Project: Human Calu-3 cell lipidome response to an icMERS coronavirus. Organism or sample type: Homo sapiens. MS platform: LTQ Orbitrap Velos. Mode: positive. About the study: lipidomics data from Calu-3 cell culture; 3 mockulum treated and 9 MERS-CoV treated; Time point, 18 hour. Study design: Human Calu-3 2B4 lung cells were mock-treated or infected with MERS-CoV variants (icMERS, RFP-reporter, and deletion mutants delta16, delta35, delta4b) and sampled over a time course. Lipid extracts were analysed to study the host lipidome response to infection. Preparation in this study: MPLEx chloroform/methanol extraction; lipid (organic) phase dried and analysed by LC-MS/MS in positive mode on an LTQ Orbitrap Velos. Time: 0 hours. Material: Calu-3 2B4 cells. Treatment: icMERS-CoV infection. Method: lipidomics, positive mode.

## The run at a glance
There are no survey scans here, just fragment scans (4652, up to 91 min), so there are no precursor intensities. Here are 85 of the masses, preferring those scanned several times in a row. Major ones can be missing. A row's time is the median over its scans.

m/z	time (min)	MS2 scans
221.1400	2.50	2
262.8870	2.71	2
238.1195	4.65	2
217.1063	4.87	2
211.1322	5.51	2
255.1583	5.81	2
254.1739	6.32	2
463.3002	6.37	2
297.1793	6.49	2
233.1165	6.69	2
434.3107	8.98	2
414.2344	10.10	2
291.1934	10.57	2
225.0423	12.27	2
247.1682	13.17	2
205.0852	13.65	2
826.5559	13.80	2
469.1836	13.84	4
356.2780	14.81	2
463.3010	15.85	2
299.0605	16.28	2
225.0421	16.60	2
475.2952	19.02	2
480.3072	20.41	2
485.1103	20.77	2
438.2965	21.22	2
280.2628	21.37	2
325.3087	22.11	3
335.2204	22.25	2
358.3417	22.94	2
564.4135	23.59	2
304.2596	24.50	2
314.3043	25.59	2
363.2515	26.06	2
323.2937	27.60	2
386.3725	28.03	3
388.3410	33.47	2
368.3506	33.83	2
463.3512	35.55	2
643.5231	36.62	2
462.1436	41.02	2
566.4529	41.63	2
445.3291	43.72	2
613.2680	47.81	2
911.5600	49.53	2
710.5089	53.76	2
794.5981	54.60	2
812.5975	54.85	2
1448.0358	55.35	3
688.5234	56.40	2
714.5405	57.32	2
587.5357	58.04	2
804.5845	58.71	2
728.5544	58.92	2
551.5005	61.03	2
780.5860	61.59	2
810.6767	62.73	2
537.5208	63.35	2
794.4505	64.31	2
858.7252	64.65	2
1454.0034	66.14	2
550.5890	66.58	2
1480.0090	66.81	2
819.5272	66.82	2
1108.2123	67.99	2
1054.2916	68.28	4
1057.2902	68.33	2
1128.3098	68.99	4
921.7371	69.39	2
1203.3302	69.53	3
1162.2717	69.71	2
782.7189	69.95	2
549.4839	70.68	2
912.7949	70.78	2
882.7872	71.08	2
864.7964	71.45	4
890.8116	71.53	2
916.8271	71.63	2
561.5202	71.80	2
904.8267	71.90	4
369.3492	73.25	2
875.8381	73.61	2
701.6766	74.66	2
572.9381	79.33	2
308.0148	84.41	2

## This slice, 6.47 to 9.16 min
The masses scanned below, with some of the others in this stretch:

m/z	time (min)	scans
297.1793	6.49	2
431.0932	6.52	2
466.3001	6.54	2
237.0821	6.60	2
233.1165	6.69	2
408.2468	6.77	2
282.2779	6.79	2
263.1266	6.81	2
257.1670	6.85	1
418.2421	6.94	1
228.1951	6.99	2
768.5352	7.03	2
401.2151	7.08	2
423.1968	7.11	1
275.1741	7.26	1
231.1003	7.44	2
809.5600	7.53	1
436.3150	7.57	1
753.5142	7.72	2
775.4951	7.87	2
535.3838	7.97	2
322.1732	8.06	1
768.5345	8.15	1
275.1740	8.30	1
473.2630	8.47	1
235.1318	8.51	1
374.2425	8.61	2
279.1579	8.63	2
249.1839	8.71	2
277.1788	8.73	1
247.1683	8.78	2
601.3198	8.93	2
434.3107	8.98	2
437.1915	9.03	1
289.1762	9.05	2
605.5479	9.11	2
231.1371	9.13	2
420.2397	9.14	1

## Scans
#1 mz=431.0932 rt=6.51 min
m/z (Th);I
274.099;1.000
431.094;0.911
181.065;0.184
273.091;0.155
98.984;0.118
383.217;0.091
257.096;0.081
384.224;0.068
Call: Ranked ion formulas (unconfirmed): C15H20N4O9P+, score 0.18. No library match.

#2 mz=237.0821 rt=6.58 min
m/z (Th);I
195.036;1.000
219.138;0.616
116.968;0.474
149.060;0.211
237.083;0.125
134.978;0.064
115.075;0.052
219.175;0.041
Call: Reads as inorganic or metal-containing ion. Confidence 0.54.

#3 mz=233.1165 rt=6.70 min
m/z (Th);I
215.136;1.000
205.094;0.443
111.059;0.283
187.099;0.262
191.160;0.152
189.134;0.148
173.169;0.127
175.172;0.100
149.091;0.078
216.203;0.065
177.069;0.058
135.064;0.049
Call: The ion is C14H17O3+. This scan alone may not settle the call. Some main peaks are unassigned, so the spectrum may be mixed.

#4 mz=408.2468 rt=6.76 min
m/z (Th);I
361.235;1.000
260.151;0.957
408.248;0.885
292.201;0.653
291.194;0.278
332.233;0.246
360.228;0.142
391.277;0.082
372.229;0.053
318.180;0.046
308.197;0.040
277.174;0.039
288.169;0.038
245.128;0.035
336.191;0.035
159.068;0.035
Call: Ranked ion formulas (unconfirmed): C21H34N3O5+, score 0.81. If right, neutral C21H33N3O5, [M+H]+. Assuming C21H34N3O5+: assigned product ions: 372.229 C21H30N3O3+, 360.228 C20H30N3O3+, 332.233 C19H30N3O2+, 318.180 C17H24N3O3+, 292.201 C16H26N3O2+. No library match.

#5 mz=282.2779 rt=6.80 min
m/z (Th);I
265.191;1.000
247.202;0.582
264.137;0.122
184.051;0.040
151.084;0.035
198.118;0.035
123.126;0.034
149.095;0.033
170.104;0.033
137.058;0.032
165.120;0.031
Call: Ion formula probably C18H36NO+. Some main peaks are unassigned, so the spectrum may be mixed.

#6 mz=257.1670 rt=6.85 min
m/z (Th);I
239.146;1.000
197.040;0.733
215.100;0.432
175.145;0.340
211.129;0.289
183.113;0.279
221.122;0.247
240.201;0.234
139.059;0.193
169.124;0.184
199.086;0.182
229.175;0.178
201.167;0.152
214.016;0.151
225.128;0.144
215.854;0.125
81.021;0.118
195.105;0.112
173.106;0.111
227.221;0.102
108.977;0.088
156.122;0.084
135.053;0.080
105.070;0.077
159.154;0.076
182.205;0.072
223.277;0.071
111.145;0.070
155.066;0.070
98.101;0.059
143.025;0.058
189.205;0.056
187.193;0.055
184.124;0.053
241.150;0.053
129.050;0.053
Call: By mass alone: 105.070 C8H9+. No confident formula. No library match.

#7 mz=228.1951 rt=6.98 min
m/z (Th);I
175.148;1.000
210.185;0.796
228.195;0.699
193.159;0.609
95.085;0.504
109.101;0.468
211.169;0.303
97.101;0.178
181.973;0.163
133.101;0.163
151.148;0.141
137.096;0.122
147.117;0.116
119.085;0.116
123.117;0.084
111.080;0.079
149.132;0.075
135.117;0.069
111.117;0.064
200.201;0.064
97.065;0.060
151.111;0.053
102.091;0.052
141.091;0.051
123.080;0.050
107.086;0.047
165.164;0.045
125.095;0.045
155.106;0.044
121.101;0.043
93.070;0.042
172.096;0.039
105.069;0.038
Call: The ion is C13H26NO2+. Confidence 1.00. Likely class: Fatty Acyls.
Peak assignments: 228.195: C13H26NO2+ precursor; 211.169: C13H23O2+ loss of NH3; 210.185: C13H24NO+ loss of H2O; 200.201: C12H26NO+ loss of CO; 193.159: C13H21O+ loss of H2O + NH3; 175.148: C13H19+ loss of 2 H2O + NH3; 165.164: C12H21+ loss of CH5NO2; 155.106: C9H15O2+ loss of C4H11N; 151.148: C11H19+ loss of C2H7NO2; 151.111: C10H15O+; 149.132: C11H17+; 147.117: C11H15+; 141.091: C8H13O2+ loss of C5H13N; 135.117: C10H15+; 133.101: C10H13+; 125.095: C8H13O+ loss of C5H13NO; 123.117: C9H15+ loss of C4H11NO2; 123.080: C8H11O+; 121.101: C9H13+; 119.085: C9H11+; 111.117: C8H15+ loss of C5H11NO2; 111.080: C7H11O+ loss of C6H15NO; 109.101: C8H13+ loss of C5H13NO2; 107.086: C8H11+; 102.091: C5H12NO+ loss of C8H14O; 97.101: C7H13+ loss of C6H13NO2; 97.065: C6H9O+ loss of C7H17NO; 95.085: C7H11+ loss of C6H15NO2; 93.070: C7H9+

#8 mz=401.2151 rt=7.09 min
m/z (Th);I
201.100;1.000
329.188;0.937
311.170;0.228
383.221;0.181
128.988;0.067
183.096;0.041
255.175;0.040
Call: The ion is C20H33O8+. This scan alone may not settle the call. Some main peaks are unassigned, so the spectrum may be mixed.

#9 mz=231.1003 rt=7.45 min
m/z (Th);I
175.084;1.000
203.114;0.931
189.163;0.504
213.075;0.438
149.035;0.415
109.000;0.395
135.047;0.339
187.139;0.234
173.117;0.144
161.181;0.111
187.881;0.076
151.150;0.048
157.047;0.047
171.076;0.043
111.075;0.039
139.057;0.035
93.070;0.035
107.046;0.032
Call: The ion is C14H15O3+. This scan alone may not settle the call. Some main peaks are unassigned, so the spectrum may be mixed.

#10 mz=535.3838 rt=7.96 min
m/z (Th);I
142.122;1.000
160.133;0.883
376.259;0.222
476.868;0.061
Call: By mass alone: 160.133 C8H18NO2+, 142.122 C8H16NO+. No confident formula. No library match.

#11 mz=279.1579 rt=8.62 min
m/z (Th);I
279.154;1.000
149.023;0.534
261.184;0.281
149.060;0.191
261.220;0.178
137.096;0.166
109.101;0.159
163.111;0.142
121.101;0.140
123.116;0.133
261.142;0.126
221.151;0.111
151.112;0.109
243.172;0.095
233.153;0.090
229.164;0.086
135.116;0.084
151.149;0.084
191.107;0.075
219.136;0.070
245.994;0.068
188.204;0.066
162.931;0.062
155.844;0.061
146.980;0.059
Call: Likely formula C16H22O4 ([M+H]+, ion C16H23O4+). Confidence 0.79. Likely class: Benzene and substituted derivatives.
Peak assignments: 233.153: C15H21O2+ loss of CH2O2; 191.107: C12H15O2+ loss of C4H8O2; 163.111: C11H15O+ loss of C5H8O3; 151.112: C10H15O+ loss of C6H8O3; 149.060: C9H9O2+ loss of C7H14O2; 149.023: C8H5O3+ loss of C8H18O; 137.096: C9H13O+ loss of C7H10O3; 135.116: C10H15+ loss of C6H8O4; 123.116: C9H15+ loss of C7H8O4; 121.101: C9H13+ loss of C7H10O4; 109.101: C8H13+ loss of C8H10O4

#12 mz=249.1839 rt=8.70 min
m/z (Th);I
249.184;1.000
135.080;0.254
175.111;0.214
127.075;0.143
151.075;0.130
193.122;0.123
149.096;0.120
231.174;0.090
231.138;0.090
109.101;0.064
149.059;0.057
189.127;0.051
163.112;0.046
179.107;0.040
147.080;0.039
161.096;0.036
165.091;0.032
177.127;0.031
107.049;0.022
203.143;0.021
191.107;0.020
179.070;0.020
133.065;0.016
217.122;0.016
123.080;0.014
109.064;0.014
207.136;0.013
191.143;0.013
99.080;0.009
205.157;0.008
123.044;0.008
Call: The ion is C16H25O2+. Confidence 1.00.
Peak assignments: 249.184: C16H25O2+ precursor; 231.174: C16H23O+ loss of H2O; 203.143: C14H19O+ loss of C2H6O; 193.122: C12H17O2+ loss of C4H8; 191.143: C13H19O+ loss of C3H6O; 191.107: C12H15O2+ loss of C4H10; 189.127: C13H17O+ loss of C3H8O; 179.107: C11H15O2+ loss of C5H10; 177.127: C12H17O+ loss of C4H8O; 175.111: C12H15O+ loss of C4H10O; 165.091: C10H13O2+ loss of C6H12; 163.112: C11H15O+ loss of C5H10O; 161.096: C11H13O+ loss of C5H12O; 151.075: C9H11O2+ loss of C7H14; 149.096: C10H13O+ loss of C6H12O; 149.059: C9H9O2+ loss of C7H16; 147.080: C10H11O+ loss of C6H14O; 135.080: C9H11O+ loss of C7H14O; 133.065: C9H9O+ loss of C7H16O; 127.075: C7H11O2+ loss of C9H14; 123.080: C8H11O+ loss of C8H14O; 109.101: C8H13+ loss of C8H12O2; 109.064: C7H9O+ loss of C9H16O; 107.049: C7H7O+ loss of C9H18O

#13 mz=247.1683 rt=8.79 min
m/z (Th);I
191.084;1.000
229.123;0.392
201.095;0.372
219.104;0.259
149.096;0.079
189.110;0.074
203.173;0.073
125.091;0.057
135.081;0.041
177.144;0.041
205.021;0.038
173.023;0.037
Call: The ion is C16H23O2+. This scan alone may not settle the call. Some main peaks are unassigned, so the spectrum may be mixed.

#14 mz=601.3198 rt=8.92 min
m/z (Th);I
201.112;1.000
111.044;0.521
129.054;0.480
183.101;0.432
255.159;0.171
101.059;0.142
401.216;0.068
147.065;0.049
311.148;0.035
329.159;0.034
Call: [M+H]+ of C30H48O12, probably (AA-BD)3 cyclic, O=C1CCCCC(=O)OCCCCOC(=O)CCCCC(=O)OCCCCOC(=O)CCCCC(=O)OCCCCO1. Confidence 0.81. Likely class: Carboxylic acids and derivatives.
Structure candidates for C30H48O12 [M+H]+, most likely first: 0.81 (AA-BD)3 cyclic, O=C1CCCCC(=O)OCCCCOC(=O)CCCCC(=O)OCCCCOC(=O)CCCCC(=O)OCCCCO1; 0.19 not listed
Peak assignments: 401.216: C20H33O8+; 255.159: C14H23O4+; 201.112: C10H17O4+; 183.101: C10H15O3+; 147.065: C6H11O4+; 129.054: C6H9O3+; 111.044: C6H7O2+; 101.059: C5H9O2+

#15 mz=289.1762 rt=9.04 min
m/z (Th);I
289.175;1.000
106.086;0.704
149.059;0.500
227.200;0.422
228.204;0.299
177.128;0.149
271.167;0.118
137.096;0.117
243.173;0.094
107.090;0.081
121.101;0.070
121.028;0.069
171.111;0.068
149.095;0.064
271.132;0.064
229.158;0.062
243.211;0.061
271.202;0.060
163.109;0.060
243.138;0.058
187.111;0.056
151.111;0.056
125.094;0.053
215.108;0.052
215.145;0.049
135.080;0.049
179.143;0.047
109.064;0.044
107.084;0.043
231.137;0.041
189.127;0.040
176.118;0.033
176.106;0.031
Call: Neutral losses: H2O to 271.167. By mass alone: 137.096 C9H13O+, 121.101 C9H13+, 106.086 C4H12NO2+. No confident formula. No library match.

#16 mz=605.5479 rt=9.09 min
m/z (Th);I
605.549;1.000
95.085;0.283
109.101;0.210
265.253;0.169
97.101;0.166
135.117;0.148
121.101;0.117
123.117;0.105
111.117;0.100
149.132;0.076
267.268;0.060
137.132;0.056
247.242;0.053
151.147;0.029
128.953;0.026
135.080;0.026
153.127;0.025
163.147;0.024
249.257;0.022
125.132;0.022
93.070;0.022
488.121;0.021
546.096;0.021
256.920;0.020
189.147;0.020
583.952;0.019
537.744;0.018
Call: Likely formula C39H74O5 ([M+H-H2O]+, ion C39H73O4+). Confidence 0.93. Likely class: Glycerolipids.
Peak assignments: 605.549: C39H73O4+ precursor; 267.268: C18H35O+; 265.253: C18H33O+; 249.257: C18H33+; 247.242: C18H31+; 163.147: C12H19+; 153.127: C10H17O+; 151.147: C11H19+; 149.132: C11H17+; 137.132: C10H17+; 135.117: C10H15+; 135.080: C9H11O+; 125.132: C9H17+; 123.117: C9H15+; 121.101: C9H13+; 111.117: C8H15+; 109.101: C8H13+; 97.101: C7H13+; 95.085: C7H11+; 93.070: C7H9+

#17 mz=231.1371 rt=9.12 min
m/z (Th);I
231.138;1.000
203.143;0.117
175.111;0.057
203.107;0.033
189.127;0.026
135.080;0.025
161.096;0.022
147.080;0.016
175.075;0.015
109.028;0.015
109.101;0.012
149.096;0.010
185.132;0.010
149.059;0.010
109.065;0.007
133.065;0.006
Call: The ion is C15H19O2+. Confidence 1.00.
Peak assignments: 231.138: C15H19O2+ precursor; 203.143: C14H19O+ loss of CO; 203.107: C13H15O2+ loss of C2H4; 189.127: C13H17O+ loss of C2H2O; 185.132: C14H17+ loss of CH2O2; 175.111: C12H15O+ loss of C3H4O; 175.075: C11H11O2+ loss of C4H8; 161.096: C11H13O+ loss of C4H6O; 149.096: C10H13O+ loss of C5H6O; 149.059: C9H9O2+ loss of C6H10; 147.080: C10H11O+ loss of C5H8O; 135.080: C9H11O+ loss of C6H8O; 133.065: C9H9O+ loss of C6H10O; 109.101: C8H13+ loss of C7H6O2; 109.065: C7H9O+ loss of C8H10O; 109.028: C6H5O2+ loss of C9H14

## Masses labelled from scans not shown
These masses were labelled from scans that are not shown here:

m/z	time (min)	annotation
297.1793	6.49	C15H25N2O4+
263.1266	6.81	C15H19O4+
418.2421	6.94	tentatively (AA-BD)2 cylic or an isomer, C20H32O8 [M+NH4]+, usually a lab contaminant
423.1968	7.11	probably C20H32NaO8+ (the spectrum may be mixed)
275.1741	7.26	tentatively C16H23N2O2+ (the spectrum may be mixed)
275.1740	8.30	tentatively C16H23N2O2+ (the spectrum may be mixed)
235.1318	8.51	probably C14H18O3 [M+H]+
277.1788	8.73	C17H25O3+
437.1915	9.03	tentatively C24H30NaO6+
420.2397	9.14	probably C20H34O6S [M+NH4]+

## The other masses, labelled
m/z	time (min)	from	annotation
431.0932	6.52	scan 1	unassigned
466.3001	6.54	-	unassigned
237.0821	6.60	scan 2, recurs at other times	probably an inorganic or metal-containing ion (perhaps background, or a peak's tail)
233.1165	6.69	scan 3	probably C14H17O3+ (the spectrum may be mixed)
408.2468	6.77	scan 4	unassigned
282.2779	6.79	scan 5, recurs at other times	tentatively C18H36NO+ (the spectrum may be mixed) (perhaps background, or a peak's tail)
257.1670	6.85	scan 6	unassigned
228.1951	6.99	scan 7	C13H26NO2+
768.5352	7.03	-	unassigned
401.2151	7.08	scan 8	probably C20H33O8+ (the spectrum may be mixed)
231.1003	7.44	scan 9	probably C14H15O3+ (the spectrum may be mixed)
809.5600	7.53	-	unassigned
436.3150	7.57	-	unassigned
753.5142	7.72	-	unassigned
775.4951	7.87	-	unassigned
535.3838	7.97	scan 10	unassigned
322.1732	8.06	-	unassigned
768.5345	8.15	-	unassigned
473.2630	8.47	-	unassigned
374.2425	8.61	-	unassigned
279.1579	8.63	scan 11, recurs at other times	probably C16H22O4 [M+H]+ (perhaps background, or a peak's tail)
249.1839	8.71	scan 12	C16H25O2+
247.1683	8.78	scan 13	probably C16H23O2+ (the spectrum may be mixed)
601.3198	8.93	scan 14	likely (AA-BD)3 cyclic, C30H48O12 [M+H]+, usually a lab contaminant
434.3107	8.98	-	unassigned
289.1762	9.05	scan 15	unassigned
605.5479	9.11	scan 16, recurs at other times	probably C39H74O5 [M+H-H2O]+ (perhaps background, or a peak's tail)
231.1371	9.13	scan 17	C15H19O2+